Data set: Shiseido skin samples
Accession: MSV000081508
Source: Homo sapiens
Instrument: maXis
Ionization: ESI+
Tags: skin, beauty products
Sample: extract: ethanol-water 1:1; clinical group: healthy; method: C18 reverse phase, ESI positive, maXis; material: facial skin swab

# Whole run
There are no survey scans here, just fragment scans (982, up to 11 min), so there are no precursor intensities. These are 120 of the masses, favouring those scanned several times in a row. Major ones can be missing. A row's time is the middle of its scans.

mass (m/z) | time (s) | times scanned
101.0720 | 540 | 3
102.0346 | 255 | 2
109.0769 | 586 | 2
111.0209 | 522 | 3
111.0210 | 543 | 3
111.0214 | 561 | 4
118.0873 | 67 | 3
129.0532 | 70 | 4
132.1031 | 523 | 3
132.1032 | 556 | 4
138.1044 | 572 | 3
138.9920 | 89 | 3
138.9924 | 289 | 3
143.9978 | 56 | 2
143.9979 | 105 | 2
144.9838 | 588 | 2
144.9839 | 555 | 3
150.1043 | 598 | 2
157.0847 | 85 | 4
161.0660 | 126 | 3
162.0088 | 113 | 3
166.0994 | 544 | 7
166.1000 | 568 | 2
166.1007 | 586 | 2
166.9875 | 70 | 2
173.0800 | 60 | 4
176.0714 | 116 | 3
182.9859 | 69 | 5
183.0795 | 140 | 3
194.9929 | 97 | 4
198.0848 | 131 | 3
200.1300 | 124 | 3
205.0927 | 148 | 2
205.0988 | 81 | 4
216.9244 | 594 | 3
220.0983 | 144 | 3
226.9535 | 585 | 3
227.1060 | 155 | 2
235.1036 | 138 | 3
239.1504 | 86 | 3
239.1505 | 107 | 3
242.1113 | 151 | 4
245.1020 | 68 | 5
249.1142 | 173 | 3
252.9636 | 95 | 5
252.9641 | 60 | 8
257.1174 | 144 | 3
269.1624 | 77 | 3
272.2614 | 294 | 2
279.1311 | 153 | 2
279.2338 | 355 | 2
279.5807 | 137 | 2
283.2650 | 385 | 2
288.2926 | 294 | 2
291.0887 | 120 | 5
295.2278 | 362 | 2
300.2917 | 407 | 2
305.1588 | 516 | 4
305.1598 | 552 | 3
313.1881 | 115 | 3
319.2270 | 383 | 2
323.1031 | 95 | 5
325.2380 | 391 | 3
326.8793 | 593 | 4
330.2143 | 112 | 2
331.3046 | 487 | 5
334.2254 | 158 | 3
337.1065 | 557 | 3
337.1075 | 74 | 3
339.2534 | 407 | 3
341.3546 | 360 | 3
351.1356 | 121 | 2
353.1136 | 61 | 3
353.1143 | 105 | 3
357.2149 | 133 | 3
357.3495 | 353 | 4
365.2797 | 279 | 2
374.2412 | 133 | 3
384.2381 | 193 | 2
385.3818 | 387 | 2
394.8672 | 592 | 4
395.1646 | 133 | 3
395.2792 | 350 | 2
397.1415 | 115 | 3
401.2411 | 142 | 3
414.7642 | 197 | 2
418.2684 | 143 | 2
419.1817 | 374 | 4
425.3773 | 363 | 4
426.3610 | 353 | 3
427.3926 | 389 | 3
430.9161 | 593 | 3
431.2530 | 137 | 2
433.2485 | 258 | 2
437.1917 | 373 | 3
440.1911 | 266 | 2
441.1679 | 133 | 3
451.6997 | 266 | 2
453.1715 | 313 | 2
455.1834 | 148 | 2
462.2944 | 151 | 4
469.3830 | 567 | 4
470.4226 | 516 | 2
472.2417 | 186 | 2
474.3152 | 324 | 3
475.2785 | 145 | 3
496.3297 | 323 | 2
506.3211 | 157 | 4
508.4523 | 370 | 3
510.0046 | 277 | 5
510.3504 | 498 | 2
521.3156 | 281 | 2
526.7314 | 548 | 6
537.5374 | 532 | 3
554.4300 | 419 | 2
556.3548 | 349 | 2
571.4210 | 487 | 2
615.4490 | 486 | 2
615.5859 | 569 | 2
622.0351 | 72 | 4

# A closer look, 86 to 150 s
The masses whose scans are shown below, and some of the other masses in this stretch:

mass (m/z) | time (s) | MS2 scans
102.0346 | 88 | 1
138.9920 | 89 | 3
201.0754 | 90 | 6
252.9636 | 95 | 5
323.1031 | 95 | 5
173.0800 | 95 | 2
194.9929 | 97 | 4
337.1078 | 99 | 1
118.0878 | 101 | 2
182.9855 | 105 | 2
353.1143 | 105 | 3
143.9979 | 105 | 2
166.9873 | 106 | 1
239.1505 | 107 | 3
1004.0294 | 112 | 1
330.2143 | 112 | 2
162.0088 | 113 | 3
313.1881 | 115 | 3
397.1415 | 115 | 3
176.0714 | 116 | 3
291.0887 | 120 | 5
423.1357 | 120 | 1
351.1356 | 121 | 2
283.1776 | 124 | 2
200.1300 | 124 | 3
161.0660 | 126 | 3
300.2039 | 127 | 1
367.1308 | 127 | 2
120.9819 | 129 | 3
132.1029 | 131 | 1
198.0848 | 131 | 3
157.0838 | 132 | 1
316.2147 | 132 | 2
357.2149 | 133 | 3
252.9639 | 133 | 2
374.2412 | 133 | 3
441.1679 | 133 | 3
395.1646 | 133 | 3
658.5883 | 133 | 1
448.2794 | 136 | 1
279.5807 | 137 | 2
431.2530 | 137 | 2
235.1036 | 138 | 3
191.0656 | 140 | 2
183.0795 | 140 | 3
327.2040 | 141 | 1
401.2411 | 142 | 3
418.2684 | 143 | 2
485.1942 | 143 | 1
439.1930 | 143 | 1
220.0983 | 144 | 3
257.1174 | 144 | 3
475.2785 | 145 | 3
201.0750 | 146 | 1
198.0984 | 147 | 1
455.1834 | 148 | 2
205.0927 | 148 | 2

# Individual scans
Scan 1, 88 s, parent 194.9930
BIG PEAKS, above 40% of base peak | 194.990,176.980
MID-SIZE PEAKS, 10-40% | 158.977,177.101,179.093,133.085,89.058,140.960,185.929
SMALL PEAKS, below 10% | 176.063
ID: Likely inorganic or metal-containing ion. A better scan would help confirm this. Estimated probability 0.72.

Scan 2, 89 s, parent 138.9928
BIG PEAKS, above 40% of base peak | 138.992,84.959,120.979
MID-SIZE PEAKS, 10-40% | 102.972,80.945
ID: Likely calcium adduct ion: CaCH7O5+. Estimated probability 0.79.

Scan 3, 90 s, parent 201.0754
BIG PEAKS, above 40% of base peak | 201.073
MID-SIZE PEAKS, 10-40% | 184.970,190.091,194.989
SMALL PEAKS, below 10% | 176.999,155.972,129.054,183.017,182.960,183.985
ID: Likely inorganic or metal-containing ion. A better scan would help confirm this. Estimated probability 0.75.

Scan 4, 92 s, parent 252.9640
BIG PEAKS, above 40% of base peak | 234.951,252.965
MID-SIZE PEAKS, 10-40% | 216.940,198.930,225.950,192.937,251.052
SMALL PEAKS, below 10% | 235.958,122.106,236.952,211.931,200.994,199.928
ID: Likely inorganic or metal-containing ion. Estimated probability 0.80.

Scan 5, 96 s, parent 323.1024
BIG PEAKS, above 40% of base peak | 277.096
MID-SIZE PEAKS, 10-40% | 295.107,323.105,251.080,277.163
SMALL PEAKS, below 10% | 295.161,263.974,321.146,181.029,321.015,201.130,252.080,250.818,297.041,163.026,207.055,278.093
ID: Tentative composition C18H15N2O4+. A better scan would help confirm this. Estimated probability 0.73.
Fragment ions: m/z 207.055 C13H7N2O+; m/z 251.080 C15H11N2O2+; m/z 277.096 C17H13N2O2+; m/z 295.107 C17H15N2O3+; m/z 323.105 precursor
Candidates for C18H14N2O4 [M+H]+, with the chance of each: CC(C(=O)O)N1C(=O)c2ccccc2N2C(=O)c3ccccc3C21 (in silico): 12%; none of these: 88%

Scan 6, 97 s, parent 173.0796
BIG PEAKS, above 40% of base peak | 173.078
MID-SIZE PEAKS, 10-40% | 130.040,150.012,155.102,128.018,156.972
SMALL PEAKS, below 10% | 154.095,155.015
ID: Tentative composition C6H14NaO4+. This ion alone may not settle the call.

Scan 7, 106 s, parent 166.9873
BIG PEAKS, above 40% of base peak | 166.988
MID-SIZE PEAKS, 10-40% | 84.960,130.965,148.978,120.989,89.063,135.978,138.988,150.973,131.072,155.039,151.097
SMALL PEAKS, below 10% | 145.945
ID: Likely inorganic or metal-containing ion. A better scan would help confirm this. Estimated probability 0.75.

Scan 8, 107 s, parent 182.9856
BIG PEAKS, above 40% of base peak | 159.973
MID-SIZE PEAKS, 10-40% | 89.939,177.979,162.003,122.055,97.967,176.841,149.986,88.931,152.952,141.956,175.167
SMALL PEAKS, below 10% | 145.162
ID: Likely inorganic or metal-containing ion. A better scan would help confirm this. Estimated probability 0.78.

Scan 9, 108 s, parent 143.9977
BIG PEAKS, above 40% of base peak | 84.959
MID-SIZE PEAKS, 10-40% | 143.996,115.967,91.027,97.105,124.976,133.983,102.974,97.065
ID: Likely inorganic or metal-containing ion. A better scan would help confirm this. Estimated probability 0.71.

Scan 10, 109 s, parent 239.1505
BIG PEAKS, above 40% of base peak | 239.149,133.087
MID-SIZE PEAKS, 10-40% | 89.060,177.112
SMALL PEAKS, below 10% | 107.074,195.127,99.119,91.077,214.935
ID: [M+H]+ of C10H22O6, probably pentaethylene glycol, OCCOCCOCCOCCOCCO. Estimated probability 0.86. Class: Organooxygen compounds. A better scan would help confirm this.
Fragment ions: m/z 89.060 C4H9O2+; m/z 91.077 C4H11O2+; m/z 133.087 C6H13O3+; m/z 177.112 C8H17O4+; m/z 239.149 precursor
Candidates for C10H22O6 [M+H]+, with the chance of each: pentaethylene glycol, OCCOCCOCCOCCOCCO: 86%; none of these: 14%

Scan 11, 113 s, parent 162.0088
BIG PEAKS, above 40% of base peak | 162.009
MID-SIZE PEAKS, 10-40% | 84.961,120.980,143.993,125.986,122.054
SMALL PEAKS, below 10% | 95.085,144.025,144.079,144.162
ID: Likely inorganic or metal-containing ion. Estimated probability 0.80.

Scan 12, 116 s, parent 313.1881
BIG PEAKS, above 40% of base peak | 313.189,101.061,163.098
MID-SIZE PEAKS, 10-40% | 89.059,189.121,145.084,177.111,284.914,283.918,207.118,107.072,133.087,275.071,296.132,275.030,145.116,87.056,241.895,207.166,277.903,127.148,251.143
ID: Ion formula C13H29O8+; adduct and structure open. A better scan would help confirm this.

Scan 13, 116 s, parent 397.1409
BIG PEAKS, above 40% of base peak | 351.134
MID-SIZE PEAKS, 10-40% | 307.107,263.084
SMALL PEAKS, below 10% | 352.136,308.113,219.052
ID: Losses from the precursor: CH2O2 to 351.134. Formula candidates: C18H25N2O6S+ 0.12.

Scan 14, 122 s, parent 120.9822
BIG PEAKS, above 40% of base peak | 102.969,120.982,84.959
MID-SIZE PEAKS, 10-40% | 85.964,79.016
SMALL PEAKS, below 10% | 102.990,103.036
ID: Likely inorganic or metal-containing ion. A better scan would help confirm this. Estimated probability 0.71.

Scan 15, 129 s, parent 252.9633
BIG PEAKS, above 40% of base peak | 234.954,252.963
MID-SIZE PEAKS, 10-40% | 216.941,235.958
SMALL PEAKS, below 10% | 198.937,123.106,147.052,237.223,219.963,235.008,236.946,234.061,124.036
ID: Likely inorganic or metal-containing ion. Estimated probability 0.80.

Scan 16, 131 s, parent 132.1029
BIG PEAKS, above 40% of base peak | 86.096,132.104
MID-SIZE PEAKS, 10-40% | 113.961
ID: Likely formula C6H13NO2 ([M+H]+, ion C6H14NO2+). A better scan would help confirm this. Estimated probability 0.77.
Fragment ions: m/z 86.096 C5H12N+; m/z 132.104 precursor
Candidates for C6H13NO2 [M+H]+, with the chance of each: Isoleucine, CCC(C)C(N)C(=O)O: 10%; Leucine, CC(C)CC(N)C(=O)O: 4%; none of these: 86%

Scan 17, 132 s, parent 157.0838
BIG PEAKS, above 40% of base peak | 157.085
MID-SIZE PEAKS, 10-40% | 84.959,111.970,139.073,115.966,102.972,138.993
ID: Tentative composition C6H14NaO3+. This ion alone may not settle the call.

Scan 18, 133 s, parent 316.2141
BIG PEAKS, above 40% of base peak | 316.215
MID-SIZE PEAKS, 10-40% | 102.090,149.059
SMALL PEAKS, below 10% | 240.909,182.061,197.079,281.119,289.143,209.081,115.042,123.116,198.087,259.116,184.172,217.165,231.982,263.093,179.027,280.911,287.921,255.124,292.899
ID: Ion formula C16H30NO5+; adduct and structure open. A better scan would help confirm this.

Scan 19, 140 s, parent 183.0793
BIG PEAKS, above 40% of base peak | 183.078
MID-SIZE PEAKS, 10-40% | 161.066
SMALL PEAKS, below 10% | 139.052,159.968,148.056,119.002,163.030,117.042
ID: Likely inorganic or metal-containing ion. A better scan would help confirm this. Estimated probability 0.76.

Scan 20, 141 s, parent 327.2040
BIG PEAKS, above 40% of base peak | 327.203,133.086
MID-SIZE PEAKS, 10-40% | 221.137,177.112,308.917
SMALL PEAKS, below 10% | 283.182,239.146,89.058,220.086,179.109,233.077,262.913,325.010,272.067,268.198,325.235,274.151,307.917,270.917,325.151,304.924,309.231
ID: [M+H]+ of C14H30O8, probably heptaethylene glycol, OCCOCCOCCOCCOCCOCCOCCO. Estimated probability 0.71. Class: Organooxygen compounds.
Fragment ions: m/z 89.058 C4H9O2+; m/z 133.086 C6H13O3+; m/z 177.112 C8H17O4+; m/z 179.109 C11H15O2+; m/z 221.137 C10H21O5+; m/z 239.146 C10H23O6+; m/z 327.203 precursor
Candidates for C14H30O8 [M+H]+, with the chance of each: heptaethylene glycol, OCCOCCOCCOCCOCCOCCOCCO: 71%; none of these: 29%

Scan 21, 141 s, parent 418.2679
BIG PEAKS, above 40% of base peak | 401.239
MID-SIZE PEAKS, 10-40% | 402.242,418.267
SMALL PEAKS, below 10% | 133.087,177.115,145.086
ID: Likely formula C17H36O10 ([M+NH4]+, ion C17H40NO10+). Estimated probability 0.86.
Fragment ions: m/z 133.087 C6H13O3+; m/z 145.086 C7H13O3+; m/z 401.239 C17H37O10+; m/z 418.267 precursor
Candidates for C17H36O10 [M+NH4]+, with the chance of each: OCCOCCOCCOCCOCC(O)COCCOCCOCCO (in silico): 6%; OCCOCCOCCOCCOCCOCC(O)COCCOCCO (in silico): 5%; none of these: 89%

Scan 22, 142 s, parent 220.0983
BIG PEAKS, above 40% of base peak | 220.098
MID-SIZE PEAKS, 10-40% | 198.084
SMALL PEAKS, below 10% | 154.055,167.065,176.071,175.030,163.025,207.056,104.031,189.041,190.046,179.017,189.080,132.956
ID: Tentative composition C12H14NO3+. A better scan would help confirm this.

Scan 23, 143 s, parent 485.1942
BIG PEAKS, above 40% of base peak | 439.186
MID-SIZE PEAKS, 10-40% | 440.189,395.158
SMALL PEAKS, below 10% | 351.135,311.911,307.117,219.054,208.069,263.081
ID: Losses from the precursor: CH2O2 to 439.186. Formula candidates: C22H33N2O8S+ 0.15.

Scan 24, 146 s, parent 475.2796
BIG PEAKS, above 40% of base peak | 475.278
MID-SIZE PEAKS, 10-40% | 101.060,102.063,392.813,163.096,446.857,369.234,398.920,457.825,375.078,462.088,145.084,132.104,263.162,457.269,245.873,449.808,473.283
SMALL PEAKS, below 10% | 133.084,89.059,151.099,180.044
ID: Losses from the precursor: H2O to 457.269. Low-mass fragments fit 89.059 C4H9O2+. Possible markers: 89.059 (polyethylene glycol unit).

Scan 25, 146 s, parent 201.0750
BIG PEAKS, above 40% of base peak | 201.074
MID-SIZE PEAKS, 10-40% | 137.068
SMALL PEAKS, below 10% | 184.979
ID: Likely inorganic or metal-containing ion. A better scan would help confirm this. Estimated probability 0.75.

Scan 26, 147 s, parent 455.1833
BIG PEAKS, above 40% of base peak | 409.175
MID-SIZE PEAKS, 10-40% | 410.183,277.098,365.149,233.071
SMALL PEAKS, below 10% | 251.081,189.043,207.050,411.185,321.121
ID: Likely metal adduct ion. Estimated probability 0.56.

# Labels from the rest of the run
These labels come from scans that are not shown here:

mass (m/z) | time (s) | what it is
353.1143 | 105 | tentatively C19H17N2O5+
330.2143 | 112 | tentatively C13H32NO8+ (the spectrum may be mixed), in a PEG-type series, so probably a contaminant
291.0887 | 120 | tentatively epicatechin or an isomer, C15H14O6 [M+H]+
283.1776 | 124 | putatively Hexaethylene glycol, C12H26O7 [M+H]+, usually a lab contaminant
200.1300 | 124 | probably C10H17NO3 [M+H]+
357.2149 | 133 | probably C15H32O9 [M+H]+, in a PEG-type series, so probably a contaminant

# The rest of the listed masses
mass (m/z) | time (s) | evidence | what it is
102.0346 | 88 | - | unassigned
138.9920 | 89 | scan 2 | probably a calcium adduct ion
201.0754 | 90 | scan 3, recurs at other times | probably an inorganic or metal-containing ion (perhaps background, or a peak's tail)
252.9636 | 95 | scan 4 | probably an inorganic or metal-containing ion
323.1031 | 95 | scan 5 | tentatively C18H15N2O4+
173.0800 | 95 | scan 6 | tentatively C6H14NaO4+
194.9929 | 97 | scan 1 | probably an inorganic or metal-containing ion
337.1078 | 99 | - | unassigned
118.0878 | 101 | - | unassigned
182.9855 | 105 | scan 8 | probably an inorganic or metal-containing ion
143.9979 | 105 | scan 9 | probably an inorganic or metal-containing ion
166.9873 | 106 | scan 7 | probably an inorganic or metal-containing ion
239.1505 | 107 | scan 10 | likely pentaethylene glycol, C10H22O6 [M+H]+, usually a lab contaminant
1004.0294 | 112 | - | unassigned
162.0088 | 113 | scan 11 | probably an inorganic or metal-containing ion
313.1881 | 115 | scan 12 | probably C13H29O8+, in a PEG-type series, so probably a contaminant
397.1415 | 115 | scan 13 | unassigned
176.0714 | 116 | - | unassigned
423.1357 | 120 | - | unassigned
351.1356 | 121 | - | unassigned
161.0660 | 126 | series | likely an ethoxylated polymer, one of a series 44.026 Da apart in neutral mass
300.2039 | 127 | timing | probably [M+NH4]+ of the molecule that gives 283.1776 (putatively Hexaethylene glycol), usually a lab contaminant
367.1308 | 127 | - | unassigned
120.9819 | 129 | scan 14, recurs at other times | probably an inorganic or metal-containing ion (perhaps background, or a peak's tail)
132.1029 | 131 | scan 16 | probably C6H13NO2 [M+H]+
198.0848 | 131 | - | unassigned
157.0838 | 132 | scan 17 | tentatively C6H14NaO3+
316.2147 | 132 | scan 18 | probably C16H30NO5+
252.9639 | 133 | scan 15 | probably an inorganic or metal-containing ion
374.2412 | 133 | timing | probably [M+NH4]+ of the molecule that gives 357.2149 (C15H32O9), in a PEG-type series, so probably a contaminant
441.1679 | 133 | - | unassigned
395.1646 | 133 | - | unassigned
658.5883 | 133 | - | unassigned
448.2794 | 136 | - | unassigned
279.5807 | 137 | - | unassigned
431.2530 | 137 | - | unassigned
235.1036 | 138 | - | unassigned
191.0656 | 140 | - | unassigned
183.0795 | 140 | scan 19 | probably an inorganic or metal-containing ion, in a PEG-type series, so probably a contaminant
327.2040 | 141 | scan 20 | likely heptaethylene glycol, C14H30O8 [M+H]+, usually a lab contaminant
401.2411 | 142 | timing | probably [M+H]+ of the molecule that gives 418.2684 (C17H36O10), in a PEG-type series, so probably a contaminant
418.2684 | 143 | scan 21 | probably C17H36O10 [M+NH4]+, in a PEG-type series, so probably a contaminant
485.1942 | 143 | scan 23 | unassigned
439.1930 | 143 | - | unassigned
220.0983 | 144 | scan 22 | tentatively C12H14NO3+
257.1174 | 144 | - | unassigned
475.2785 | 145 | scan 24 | unassigned
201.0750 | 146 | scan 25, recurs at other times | probably an inorganic or metal-containing ion (perhaps background, or a peak's tail)
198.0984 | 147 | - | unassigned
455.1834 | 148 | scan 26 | probably a metal adduct ion
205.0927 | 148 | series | likely an ethoxylated polymer, one of a series 44.026 Da apart in neutral mass

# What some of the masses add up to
- At 124 s, 2 masses probably come from one molecule, putatively Hexaethylene glycol (C12H26O7), usually a lab contaminant: 283.1776 [M+H]+ and 300.2039 [M+NH4]+.
- At 133 s, 2 masses probably come from one molecule, C15H32O9, in a PEG-type series, so probably a contaminant: 357.2149 [M+H]+ and 374.2412 [M+NH4]+.
- At 143 s, 2 masses probably come from one molecule, C17H36O10, in a PEG-type series, so probably a contaminant: 418.2684 [M+NH4]+ and 401.2411 [M+H]+.